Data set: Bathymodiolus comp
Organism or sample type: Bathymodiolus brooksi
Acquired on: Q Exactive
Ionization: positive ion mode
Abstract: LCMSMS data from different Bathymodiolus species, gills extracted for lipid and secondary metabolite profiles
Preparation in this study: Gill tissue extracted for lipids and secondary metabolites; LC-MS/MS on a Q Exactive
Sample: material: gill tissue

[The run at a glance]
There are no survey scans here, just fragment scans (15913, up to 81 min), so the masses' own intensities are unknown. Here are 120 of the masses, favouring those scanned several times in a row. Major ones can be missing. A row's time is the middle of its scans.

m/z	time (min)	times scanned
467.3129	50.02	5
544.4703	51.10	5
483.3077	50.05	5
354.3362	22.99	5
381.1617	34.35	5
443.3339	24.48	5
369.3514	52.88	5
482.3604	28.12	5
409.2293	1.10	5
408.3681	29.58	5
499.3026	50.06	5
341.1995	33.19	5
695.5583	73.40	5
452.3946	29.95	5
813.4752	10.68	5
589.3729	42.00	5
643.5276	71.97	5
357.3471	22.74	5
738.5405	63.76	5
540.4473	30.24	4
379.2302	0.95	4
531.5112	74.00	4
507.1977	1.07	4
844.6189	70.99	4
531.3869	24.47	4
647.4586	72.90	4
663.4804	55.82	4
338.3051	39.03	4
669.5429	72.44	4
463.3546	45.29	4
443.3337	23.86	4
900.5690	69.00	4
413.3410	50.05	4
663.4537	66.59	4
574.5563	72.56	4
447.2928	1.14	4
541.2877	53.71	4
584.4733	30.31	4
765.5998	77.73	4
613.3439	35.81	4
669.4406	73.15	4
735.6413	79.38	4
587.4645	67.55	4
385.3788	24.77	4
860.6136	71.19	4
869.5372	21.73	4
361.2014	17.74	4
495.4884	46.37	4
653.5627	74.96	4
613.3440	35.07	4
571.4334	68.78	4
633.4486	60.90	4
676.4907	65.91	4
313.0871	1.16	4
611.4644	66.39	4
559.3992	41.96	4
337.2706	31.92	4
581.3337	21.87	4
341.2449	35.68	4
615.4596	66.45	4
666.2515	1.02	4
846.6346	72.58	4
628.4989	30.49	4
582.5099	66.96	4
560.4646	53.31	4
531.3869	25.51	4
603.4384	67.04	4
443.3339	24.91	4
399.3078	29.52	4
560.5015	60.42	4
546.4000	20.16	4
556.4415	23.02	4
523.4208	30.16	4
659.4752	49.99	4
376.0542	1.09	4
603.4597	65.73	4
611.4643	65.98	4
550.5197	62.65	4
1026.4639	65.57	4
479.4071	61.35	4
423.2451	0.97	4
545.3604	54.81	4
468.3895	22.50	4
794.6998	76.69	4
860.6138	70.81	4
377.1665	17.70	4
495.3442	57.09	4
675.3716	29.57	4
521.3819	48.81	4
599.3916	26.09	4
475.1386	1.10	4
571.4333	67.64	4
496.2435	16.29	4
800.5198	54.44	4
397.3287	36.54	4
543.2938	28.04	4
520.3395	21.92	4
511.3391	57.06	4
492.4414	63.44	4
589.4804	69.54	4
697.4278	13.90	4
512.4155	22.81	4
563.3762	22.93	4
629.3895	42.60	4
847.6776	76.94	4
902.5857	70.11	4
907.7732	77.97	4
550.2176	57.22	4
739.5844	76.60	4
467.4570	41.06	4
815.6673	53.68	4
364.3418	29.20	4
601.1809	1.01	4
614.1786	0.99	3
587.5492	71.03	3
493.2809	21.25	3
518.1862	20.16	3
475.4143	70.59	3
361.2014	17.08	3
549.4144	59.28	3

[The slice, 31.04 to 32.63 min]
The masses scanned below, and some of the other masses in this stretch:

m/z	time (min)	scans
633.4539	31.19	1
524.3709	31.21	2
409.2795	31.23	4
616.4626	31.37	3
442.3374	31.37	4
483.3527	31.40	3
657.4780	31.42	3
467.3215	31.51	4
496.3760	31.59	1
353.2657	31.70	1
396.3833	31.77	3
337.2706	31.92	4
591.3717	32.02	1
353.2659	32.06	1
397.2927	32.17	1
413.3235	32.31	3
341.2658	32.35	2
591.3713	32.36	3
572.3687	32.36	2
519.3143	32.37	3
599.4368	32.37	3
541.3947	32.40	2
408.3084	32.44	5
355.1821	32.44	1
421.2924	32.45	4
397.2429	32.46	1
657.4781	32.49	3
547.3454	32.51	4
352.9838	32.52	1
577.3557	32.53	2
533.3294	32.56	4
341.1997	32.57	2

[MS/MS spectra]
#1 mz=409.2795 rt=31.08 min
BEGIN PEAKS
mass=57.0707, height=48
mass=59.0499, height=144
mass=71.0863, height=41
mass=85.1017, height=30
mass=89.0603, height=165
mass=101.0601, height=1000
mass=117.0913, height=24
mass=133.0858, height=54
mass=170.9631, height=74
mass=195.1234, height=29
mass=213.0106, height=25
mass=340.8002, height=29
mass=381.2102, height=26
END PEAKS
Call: Ion C20H41O8+, likely [M+H]+ of C20H40O8; structure open.
Fragment ions: 57.0707 = C4H9+ | 59.0499 = C3H7O+ | 71.0863 = C5H11+ | 89.0603 = C4H9O2+ | 101.0601 = C5H9O2+ | 133.0858 = C6H13O3+

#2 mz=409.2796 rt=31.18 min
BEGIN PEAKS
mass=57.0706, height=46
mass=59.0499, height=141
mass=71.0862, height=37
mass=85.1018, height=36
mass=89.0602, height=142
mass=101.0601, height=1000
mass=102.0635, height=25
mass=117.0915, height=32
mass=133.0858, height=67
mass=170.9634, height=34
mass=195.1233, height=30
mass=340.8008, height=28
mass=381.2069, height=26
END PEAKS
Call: Ion C20H41O8+, likely [M+H]+ of C20H40O8; structure open.
Fragment ions: 57.0706 = C4H9+ | 59.0499 = C3H7O+ | 89.0602 = C4H9O2+ | 101.0601 = C5H9O2+ | 133.0858 = C6H13O3+

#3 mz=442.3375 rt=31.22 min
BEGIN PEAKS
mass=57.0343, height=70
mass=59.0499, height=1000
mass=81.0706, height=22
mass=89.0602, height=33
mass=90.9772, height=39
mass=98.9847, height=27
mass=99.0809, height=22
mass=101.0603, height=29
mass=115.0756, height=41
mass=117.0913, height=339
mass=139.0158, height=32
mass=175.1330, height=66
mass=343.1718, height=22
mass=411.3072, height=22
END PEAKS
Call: PPG (7), CC(O)COC(C)COC(C)COC(C)COC(C)COC(C)COC(C)CO or a close isomer (C21H44O8, [M+NH4]+).
Fragment ions: 57.0343 = C3H5O+ | 59.0499 = C3H7O+ | 115.0756 = C6H11O2+ | 117.0913 = C6H13O2+ | 175.1330 = C9H19O3+
Ranked candidates for C21H44O8 [M+NH4]+: PPG (7), CC(O)COC(C)COC(C)COC(C)COC(C)COC(C)COC(C)CO: 0.34 | CC(O)COCC(C)OCC(C)OCC(C)OCC(C)OCC(C)OCC(C)O: 0.06 | none of these: 0.60

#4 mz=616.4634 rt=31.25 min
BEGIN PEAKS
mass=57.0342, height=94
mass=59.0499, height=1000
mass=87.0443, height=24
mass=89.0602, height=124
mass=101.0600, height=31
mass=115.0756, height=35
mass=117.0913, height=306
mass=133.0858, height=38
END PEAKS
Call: PPG (10), CC(O)COC(C)COC(C)COC(C)COC(C)COC(C)COC(C)COC(C)COC(C)COC(C)CO or a close isomer (C30H62O11, [M+NH4]+). Class: Organooxygen compounds.
Fragment ions: 57.0342 = C3H5O+ | 59.0499 = C3H7O+ | 89.0602 = C4H9O2+ | 117.0913 = C6H13O2+
Ranked candidates for C30H62O11 [M+NH4]+: PPG (10), CC(O)COC(C)COC(C)COC(C)COC(C)COC(C)COC(C)COC(C)COC(C)COC(C)CO: 0.30 | none of these: 0.70

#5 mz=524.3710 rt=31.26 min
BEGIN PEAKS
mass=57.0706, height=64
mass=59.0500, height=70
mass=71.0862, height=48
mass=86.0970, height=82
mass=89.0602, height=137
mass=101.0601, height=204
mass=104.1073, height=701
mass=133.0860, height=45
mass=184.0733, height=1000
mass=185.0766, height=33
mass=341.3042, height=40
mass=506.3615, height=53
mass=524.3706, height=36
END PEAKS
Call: Level 3: LPC 18:0 | C26H54NO7P | [M+H]+.
Fragment ions: 57.0706 = C4H9+ | 59.0500 = C3H7O+ | 71.0862 = C5H11+ | 86.0970 = C5H12N+ | 101.0601 = C5H9O2+ | 104.1073 = C5H14NO+ | 184.0733 = C5H15NO4P+ | 506.3615 = C26H53NO6P+ (H2O lost) | 524.3706 = precursor

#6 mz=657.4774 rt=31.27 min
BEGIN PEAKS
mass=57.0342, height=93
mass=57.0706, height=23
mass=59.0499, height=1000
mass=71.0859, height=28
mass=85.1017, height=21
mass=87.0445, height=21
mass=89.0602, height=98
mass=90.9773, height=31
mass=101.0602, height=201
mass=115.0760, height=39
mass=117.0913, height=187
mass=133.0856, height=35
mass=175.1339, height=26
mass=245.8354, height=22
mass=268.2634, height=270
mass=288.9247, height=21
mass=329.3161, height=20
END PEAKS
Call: PPG (11), CC(O)COC(C)COC(C)COC(C)COC(C)COC(C)COC(C)COC(C)COC(C)COC(C)COC(C)CO; C33H68O12, [M+H]+. No standard was run. Class: Organooxygen compounds.
Fragment ions: 57.0342 = C3H5O+ | 59.0499 = C3H7O+ | 89.0602 = C4H9O2+ (piece *COC(C)CO) | 101.0602 = C5H9O2+ | 117.0913 = C6H13O2+
Ranked candidates for C33H68O12 [M+H]+: PPG (11), CC(O)COC(C)COC(C)COC(C)COC(C)COC(C)COC(C)COC(C)COC(C)COC(C)COC(C)CO: 0.90 | none of these: 0.10

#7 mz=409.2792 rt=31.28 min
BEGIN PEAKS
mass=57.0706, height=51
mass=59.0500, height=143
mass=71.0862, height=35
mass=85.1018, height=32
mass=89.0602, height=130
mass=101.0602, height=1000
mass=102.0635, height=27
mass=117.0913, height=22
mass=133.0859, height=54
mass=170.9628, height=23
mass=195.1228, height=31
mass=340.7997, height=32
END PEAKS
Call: Ion C20H41O8+, likely [M+H]+ of C20H40O8; structure open.
Fragment ions: 57.0706 = C4H9+ | 59.0500 = C3H7O+ | 89.0602 = C4H9O2+ | 101.0602 = C5H9O2+ | 133.0859 = C6H13O3+

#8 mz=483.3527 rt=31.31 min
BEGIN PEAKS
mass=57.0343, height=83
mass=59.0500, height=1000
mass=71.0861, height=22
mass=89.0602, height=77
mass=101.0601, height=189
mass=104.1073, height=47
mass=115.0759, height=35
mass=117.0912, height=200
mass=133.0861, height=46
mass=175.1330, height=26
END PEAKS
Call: PPG (8), CC(O)COC(C)COC(C)COC(C)COC(C)COC(C)COC(C)COC(C)CO or a close isomer (C24H50O9, [M+H]+).
Fragment ions: 57.0343 = C3H5O+ | 59.0500 = C3H7O+ | 89.0602 = C4H9O2+ | 101.0601 = C5H9O2+ | 117.0912 = C6H13O2+ | 133.0861 = C6H13O3+
Ranked candidates for C24H50O9 [M+H]+: PPG (8), CC(O)COC(C)COC(C)COC(C)COC(C)COC(C)COC(C)COC(C)CO: 0.44 | none of these: 0.56

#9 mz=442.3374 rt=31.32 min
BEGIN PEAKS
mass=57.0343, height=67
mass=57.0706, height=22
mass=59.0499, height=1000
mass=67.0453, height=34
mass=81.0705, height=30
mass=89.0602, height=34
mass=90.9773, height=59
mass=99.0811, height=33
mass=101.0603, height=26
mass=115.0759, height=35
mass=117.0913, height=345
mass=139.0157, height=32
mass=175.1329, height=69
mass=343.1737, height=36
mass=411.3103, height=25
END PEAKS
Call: PPG (7), CC(O)COC(C)COC(C)COC(C)COC(C)COC(C)COC(C)CO or a close isomer (C21H44O8, [M+NH4]+). Class: Organooxygen compounds.
Fragment ions: 57.0343 = C3H5O+ | 59.0499 = C3H7O+ | 117.0913 = C6H13O2+ | 175.1329 = C9H19O3+
Ranked candidates for C21H44O8 [M+NH4]+: PPG (7), CC(O)COC(C)COC(C)COC(C)COC(C)COC(C)COC(C)CO: 0.34 | CC(O)COCC(C)OCC(C)OCC(C)OCC(C)OCC(C)OCC(C)O: 0.06 | none of these: 0.60

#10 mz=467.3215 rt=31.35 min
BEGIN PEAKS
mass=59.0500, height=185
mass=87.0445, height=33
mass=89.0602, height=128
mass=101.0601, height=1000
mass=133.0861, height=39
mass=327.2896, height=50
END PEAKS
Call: Ion C23H47O9+, likely [M+H]+ of C23H46O9; structure open.
Fragment ions: 59.0500 = C3H7O+ | 89.0602 = C4H9O2+ | 101.0601 = C5H9O2+ | 327.2896 = C20H39O3+ (C3H8O6 lost)
Ranked candidates for C23H46O9 [M+H]+: CC(=O)OC(C)COC(C)COC(C)COC(C)COC(C)COC(C)COC(C)CO (in silico): 0.10 | CC(=O)OCC(C)OCC(C)OCC(C)OCC(C)OCC(C)OCC(C)OCC(C)O (in silico): 0.04 | none of these: 0.86

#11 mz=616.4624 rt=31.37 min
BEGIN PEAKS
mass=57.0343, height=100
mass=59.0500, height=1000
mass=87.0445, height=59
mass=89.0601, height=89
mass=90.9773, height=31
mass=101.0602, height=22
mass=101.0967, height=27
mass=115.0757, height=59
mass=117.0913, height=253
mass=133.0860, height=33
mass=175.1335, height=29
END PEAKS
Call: PPG (10), CC(O)COC(C)COC(C)COC(C)COC(C)COC(C)COC(C)COC(C)COC(C)COC(C)CO or a close isomer (C30H62O11, [M+NH4]+).
Fragment ions: 57.0343 = C3H5O+ | 59.0500 = C3H7O+ | 87.0445 = C4H7O2+ | 89.0601 = C4H9O2+ | 115.0757 = C6H11O2+ | 117.0913 = C6H13O2+
Ranked candidates for C30H62O11 [M+NH4]+: PPG (10), CC(O)COC(C)COC(C)COC(C)COC(C)COC(C)COC(C)COC(C)COC(C)COC(C)CO: 0.40 | CC(O)COC(C)COC(C)COC(C)COC(C)COCC(C)OCC(C)OCC(C)OCC(C)OCC(C)O: 0.06 | none of these: 0.54

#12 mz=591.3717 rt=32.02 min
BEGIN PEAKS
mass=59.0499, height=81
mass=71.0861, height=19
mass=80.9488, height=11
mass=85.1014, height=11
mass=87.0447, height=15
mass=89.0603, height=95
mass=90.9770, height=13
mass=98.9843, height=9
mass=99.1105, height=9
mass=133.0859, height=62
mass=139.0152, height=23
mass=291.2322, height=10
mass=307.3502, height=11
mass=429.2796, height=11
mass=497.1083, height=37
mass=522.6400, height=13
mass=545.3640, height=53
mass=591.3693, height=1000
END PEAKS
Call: By mass alone: 133.0859 C6H13O3+, 89.0603 C4H9O2+, 87.0447 C4H7O2+, 85.1014 C6H13+, 71.0861 C5H11+. Often a marker: 133.0859 (polyethylene glycol unit), 89.0603 (polyethylene glycol unit); isomers are possible. No formula scored well. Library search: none.

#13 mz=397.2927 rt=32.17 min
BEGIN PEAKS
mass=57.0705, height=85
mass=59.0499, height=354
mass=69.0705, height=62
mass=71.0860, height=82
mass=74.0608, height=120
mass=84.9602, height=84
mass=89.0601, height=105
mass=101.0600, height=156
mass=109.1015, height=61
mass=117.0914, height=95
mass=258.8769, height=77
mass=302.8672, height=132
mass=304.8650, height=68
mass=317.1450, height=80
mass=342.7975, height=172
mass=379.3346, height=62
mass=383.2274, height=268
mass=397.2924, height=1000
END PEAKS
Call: By mass alone: 117.0914 C6H13O2+, 109.1015 C8H13+, 101.0600 C5H9O2+, 89.0601 C4H9O2+, 74.0608 C3H8NO+, 71.0860 C5H11+, 69.0705 C5H9+, 57.0705 C4H9+. Often a marker: 89.0601 (polyethylene glycol unit); isomers are possible. No formula scored well. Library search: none.

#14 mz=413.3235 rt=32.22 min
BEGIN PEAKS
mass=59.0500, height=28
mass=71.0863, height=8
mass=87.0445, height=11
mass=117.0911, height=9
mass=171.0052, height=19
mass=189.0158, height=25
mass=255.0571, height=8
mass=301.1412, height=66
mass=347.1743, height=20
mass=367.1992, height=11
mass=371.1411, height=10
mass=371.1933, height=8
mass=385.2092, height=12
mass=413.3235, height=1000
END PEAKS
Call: By mass alone: 117.0911 C6H13O2+, 87.0445 C4H7O2+. No formula scored well. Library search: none.

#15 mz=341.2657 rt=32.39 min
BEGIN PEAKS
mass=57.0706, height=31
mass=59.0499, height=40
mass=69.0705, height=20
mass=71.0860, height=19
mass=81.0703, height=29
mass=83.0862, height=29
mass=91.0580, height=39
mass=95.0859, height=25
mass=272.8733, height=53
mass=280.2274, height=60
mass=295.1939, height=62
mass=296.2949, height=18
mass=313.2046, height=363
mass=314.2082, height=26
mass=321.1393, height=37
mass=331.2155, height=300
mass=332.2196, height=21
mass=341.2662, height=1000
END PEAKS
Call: By mass alone: 95.0859 C7H11+, 83.0862 C6H11+, 81.0703 C6H9+, 71.0860 C5H11+, 69.0705 C5H9+. No formula scored well. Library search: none.

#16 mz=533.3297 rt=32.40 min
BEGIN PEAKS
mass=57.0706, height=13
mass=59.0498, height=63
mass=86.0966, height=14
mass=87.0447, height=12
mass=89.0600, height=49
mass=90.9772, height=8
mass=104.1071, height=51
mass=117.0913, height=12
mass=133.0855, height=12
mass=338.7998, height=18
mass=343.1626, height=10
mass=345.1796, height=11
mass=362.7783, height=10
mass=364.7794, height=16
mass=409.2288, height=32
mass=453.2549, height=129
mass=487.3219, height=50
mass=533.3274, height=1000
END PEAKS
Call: By mass alone: 117.0913 C6H13O2+, 104.1071 C5H14NO+, 89.0600 C4H9O2+, 87.0447 C4H7O2+, 86.0966 C5H12N+. Often a marker: 104.1071 (choline), 89.0600 (polyethylene glycol unit); isomers are possible. No formula scored well. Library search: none.

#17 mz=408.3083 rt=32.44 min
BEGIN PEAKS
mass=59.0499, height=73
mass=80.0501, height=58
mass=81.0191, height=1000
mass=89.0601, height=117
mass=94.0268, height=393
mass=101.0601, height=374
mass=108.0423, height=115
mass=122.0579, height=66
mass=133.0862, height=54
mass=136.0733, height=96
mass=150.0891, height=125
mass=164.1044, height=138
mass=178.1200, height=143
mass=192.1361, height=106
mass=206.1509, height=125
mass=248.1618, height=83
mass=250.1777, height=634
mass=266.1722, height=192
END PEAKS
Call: By mass alone: 133.0862 C6H13O3+, 101.0601 C5H9O2+, 89.0601 C4H9O2+, 80.0501 C5H6N+. No formula scored well. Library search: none.

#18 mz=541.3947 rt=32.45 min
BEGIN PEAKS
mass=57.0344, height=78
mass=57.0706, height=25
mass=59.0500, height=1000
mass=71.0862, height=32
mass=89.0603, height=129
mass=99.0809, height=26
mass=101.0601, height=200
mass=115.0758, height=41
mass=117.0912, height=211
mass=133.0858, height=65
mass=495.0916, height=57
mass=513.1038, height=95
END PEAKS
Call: [M+H]+ of C27H56O10; probably PPG (9), CC(O)COC(C)COC(C)COC(C)COC(C)COC(C)COC(C)COC(C)COC(C)CO or a near isomer. Class: Organooxygen compounds.
Fragment ions: 57.0344 = C3H5O+ | 59.0500 = C3H7O+ | 89.0603 = C4H9O2+ | 101.0601 = C5H9O2+ | 115.0758 = C6H11O2+ | 117.0912 = C6H13O2+ | 133.0858 = C6H13O3+
Ranked candidates for C27H56O10 [M+H]+: PPG (9), CC(O)COC(C)COC(C)COC(C)COC(C)COC(C)COC(C)COC(C)COC(C)CO: 0.49 | none of these: 0.51

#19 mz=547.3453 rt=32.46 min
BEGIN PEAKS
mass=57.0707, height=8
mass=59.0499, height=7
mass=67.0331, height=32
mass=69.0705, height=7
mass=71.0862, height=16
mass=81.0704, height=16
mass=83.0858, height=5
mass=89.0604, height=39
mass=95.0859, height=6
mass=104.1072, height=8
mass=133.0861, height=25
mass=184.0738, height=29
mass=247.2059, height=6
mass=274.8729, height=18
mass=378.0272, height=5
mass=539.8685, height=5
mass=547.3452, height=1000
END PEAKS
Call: By mass alone: 133.0861 C6H13O3+, 104.1072 C5H14NO+, 95.0859 C7H11+, 89.0604 C4H9O2+, 83.0858 C6H11+, 81.0704 C6H9+, 71.0862 C5H11+, 69.0705 C5H9+. Often a marker: 133.0861 (polyethylene glycol unit), 104.1072 (choline), 89.0604 (polyethylene glycol unit); isomers are possible. No formula scored well. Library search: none.

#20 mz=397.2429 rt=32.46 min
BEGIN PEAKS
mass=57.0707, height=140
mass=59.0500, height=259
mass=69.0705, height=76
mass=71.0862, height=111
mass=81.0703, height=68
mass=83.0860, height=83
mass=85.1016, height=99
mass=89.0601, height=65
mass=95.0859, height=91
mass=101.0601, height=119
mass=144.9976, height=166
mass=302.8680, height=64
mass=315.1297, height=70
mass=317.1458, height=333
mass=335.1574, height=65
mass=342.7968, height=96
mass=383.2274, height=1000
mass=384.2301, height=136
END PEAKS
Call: By mass alone: 101.0601 C5H9O2+, 95.0859 C7H11+, 89.0601 C4H9O2+, 85.1016 C6H13+, 83.0860 C6H11+, 81.0703 C6H9+, 71.0862 C5H11+, 69.0705 C5H9+. No formula scored well. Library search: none.

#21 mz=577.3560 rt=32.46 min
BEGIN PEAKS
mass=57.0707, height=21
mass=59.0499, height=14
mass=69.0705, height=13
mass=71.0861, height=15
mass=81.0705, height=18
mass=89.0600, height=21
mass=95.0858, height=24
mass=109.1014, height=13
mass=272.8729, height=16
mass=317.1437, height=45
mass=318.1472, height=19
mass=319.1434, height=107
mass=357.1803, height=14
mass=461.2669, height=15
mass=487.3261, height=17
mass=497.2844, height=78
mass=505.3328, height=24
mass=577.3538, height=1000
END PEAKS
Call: By mass alone: 109.1014 C8H13+, 95.0858 C7H11+, 89.0600 C4H9O2+, 81.0705 C6H9+, 71.0861 C5H11+, 69.0705 C5H9+. Often a marker: 89.0600 (polyethylene glycol unit); isomers are possible. No formula scored well. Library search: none.

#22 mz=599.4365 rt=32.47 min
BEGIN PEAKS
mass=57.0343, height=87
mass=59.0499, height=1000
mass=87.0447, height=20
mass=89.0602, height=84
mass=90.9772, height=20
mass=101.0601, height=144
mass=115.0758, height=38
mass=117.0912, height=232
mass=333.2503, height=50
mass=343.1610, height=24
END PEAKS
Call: [M+H]+ of C30H62O11; a weak lead is CC(O)COC(C)COC(C)COC(C)COC(C)COCC(C)OCC(C)OCC(C)OCC(C)OCC(C)O or something close to it.
Fragment ions: 57.0343 = C3H5O+ | 59.0499 = C3H7O+ | 89.0602 = C4H9O2+ | 101.0601 = C5H9O2+ | 117.0912 = C6H13O2+

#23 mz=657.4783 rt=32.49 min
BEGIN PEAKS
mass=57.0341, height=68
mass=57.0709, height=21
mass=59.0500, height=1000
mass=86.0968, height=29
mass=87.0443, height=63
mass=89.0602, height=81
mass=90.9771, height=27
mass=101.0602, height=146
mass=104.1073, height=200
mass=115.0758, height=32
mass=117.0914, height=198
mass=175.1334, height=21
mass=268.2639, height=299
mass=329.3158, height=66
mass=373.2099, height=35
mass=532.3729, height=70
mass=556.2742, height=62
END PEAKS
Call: Likely PPG (11), CC(O)COC(C)COC(C)COC(C)COC(C)COC(C)COC(C)COC(C)COC(C)COC(C)COC(C)CO (C33H68O12, [M+H]+).
Fragment ions: 57.0341 = C3H5O+ | 59.0500 = C3H7O+ | 87.0443 = C4H7O2+ | 89.0602 = C4H9O2+ (piece *COC(C)CO) | 101.0602 = C5H9O2+ | 117.0914 = C6H13O2+
Ranked candidates for C33H68O12 [M+H]+: PPG (11), CC(O)COC(C)COC(C)COC(C)COC(C)COC(C)COC(C)COC(C)COC(C)COC(C)COC(C)CO: 0.89 | none of these: 0.11

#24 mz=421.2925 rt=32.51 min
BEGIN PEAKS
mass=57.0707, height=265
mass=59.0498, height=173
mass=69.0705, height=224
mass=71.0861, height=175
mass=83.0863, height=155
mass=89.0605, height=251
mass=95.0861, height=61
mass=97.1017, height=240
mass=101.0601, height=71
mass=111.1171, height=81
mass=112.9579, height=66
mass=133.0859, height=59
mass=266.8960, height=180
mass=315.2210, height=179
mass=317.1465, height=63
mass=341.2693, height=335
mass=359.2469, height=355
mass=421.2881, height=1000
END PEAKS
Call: By mass alone: 133.0859 C6H13O3+, 111.1171 C8H15+, 101.0601 C5H9O2+, 97.1017 C7H13+, 95.0861 C7H11+, 89.0605 C4H9O2+, 83.0863 C6H11+, 71.0861 C5H11+, 69.0705 C5H9+. Often a marker: 133.0859 (polyethylene glycol unit), 89.0605 (polyethylene glycol unit); isomers are possible. No formula scored well. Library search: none.

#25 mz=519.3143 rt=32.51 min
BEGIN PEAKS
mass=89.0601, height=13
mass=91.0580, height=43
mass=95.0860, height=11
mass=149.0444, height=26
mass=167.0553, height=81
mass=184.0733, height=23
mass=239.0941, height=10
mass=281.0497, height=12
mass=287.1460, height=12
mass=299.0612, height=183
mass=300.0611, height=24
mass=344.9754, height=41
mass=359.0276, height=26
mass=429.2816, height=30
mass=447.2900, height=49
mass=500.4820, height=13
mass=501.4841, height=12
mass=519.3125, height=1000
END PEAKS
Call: Reads as siloxane background ion.

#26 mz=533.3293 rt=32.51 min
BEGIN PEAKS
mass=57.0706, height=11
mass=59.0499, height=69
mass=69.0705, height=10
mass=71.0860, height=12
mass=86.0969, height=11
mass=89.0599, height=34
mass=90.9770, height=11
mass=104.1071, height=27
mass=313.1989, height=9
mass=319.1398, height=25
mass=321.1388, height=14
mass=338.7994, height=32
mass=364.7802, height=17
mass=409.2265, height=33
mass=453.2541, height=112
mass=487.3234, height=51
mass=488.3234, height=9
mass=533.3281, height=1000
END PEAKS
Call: Best ion formula, uncertain: C23H45N6O8+. This spectrum alone may not be enough to confirm it.

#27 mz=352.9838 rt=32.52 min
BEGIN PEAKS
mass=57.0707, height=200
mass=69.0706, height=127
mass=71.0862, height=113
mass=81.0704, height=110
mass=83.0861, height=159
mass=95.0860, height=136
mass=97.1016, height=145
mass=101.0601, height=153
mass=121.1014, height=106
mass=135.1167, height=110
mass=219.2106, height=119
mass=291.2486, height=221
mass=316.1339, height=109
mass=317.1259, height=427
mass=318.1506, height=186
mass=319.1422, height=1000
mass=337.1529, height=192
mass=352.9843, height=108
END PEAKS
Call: By mass alone: 121.1014 C9H13+, 101.0601 C5H9O2+, 97.1016 C7H13+, 95.0860 C7H11+, 83.0861 C6H11+, 81.0704 C6H9+, 71.0862 C5H11+. No formula scored well. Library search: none.

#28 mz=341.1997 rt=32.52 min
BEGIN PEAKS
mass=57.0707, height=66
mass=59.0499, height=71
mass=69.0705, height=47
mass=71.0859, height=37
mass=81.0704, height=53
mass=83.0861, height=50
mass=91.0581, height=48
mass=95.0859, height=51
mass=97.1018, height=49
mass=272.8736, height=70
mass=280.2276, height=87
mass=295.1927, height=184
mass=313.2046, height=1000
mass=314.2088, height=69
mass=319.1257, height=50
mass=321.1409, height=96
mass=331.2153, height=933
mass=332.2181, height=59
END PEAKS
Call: By mass alone: 95.0859 C7H11+, 83.0861 C6H11+, 81.0704 C6H9+. No formula scored well. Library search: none.

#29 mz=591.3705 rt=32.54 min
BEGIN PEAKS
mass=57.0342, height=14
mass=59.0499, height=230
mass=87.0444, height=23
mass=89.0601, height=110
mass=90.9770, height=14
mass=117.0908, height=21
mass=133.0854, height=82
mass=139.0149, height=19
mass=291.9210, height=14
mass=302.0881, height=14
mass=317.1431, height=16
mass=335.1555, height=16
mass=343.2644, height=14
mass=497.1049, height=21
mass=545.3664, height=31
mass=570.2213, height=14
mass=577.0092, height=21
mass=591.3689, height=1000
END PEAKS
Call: Mass differences fit CH2O2 to 545.3664. By mass alone: 89.0601 C4H9O2+, 87.0444 C4H7O2+. Often a marker: 89.0601 (polyethylene glycol unit); isomers are possible. No formula scored well. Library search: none.

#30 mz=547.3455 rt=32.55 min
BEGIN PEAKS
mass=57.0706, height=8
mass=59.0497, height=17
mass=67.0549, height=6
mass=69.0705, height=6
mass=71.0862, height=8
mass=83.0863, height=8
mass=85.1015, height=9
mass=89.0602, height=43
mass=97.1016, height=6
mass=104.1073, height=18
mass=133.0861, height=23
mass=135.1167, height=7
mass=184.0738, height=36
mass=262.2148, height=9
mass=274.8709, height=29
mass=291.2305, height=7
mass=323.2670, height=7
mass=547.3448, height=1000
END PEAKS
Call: By mass alone: 133.0861 C6H13O3+, 104.1073 C5H14NO+, 97.1016 C7H13+, 89.0602 C4H9O2+, 85.1015 C6H13+, 83.0863 C6H11+, 71.0862 C5H11+, 69.0705 C5H9+, 67.0549 C5H7+, 59.0497 C3H7O+. Often a marker: 133.0861 (polyethylene glycol unit), 104.1073 (choline), 89.0602 (polyethylene glycol unit); isomers are possible. No formula scored well. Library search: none.

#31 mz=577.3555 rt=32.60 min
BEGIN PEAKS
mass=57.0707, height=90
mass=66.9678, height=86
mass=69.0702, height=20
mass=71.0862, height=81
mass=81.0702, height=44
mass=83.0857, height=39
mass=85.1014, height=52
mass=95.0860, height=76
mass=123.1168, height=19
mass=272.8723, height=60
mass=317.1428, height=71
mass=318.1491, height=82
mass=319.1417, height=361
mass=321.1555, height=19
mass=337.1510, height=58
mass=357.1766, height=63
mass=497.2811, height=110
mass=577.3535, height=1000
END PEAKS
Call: By mass alone: 123.1168 C9H15+, 95.0860 C7H11+, 85.1014 C6H13+, 83.0857 C6H11+, 81.0702 C6H9+, 71.0862 C5H11+, 69.0702 C5H9+. No formula scored well. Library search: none.

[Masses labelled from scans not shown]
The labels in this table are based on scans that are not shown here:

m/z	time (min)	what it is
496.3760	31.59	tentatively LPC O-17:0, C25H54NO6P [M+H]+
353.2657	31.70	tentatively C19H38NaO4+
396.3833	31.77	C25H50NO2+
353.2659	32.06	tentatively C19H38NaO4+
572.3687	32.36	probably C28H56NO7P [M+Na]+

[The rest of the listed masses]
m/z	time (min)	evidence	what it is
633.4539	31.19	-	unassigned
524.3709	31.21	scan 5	LPC 18:0, C26H54NO7P [M+H]+
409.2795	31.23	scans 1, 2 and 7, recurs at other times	probably C20H40O8 [M+H]+ (perhaps background, or a peak's tail)
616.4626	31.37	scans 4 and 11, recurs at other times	PPG (10) or an isomer, C30H62O11 [M+NH4]+, usually a lab contaminant (perhaps background, or a peak's tail)
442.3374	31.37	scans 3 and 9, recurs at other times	PPG (7) or an isomer, C21H44O8 [M+NH4]+, usually a lab contaminant (perhaps background, or a peak's tail)
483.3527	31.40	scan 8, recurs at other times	PPG (8) or an isomer, C24H50O9 [M+H]+, usually a lab contaminant (perhaps background, or a peak's tail)
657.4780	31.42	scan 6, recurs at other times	PPG (11), C33H68O12 [M+H]+, usually a lab contaminant (perhaps background, or a peak's tail)
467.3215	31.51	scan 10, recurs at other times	probably C23H46O9 [M+H]+ (perhaps background, or a peak's tail)
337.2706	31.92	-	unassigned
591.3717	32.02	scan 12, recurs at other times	unassigned (perhaps background, or a peak's tail)
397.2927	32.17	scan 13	unassigned
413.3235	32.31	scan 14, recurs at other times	unassigned (perhaps background, or a peak's tail)
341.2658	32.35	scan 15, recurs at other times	unassigned (perhaps background, or a peak's tail)
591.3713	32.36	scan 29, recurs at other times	unassigned (perhaps background, or a peak's tail)
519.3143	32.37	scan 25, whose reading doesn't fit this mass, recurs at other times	unassigned (perhaps background, or a peak's tail)
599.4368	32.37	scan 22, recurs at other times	tentatively CC(O)COC(C)COC(C)COC(C)COC(C)COCC(C)OCC(C)OCC(C)OCC(C)OCC(C)O or an isomer, C30H62O11 [M+H]+, usually a lab contaminant (perhaps background, or a peak's tail)
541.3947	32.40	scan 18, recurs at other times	likely PPG (9) or an isomer, C27H56O10 [M+H]+, usually a lab contaminant (perhaps background, or a peak's tail)
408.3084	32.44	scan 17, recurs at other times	unassigned (perhaps background, or a peak's tail)
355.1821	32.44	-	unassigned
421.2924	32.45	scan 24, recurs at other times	unassigned (perhaps background, or a peak's tail)
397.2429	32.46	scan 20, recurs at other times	unassigned (perhaps background, or a peak's tail)
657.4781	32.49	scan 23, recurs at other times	likely PPG (11), C33H68O12 [M+H]+, usually a lab contaminant (perhaps background, or a peak's tail)
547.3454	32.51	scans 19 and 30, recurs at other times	unassigned (perhaps background, or a peak's tail)
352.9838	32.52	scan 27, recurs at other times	unassigned (perhaps background, or a peak's tail)
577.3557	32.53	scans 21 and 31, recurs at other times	unassigned (perhaps background, or a peak's tail)
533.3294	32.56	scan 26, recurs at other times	tentatively C23H45N6O8+ (perhaps background, or a peak's tail)
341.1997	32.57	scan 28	unassigned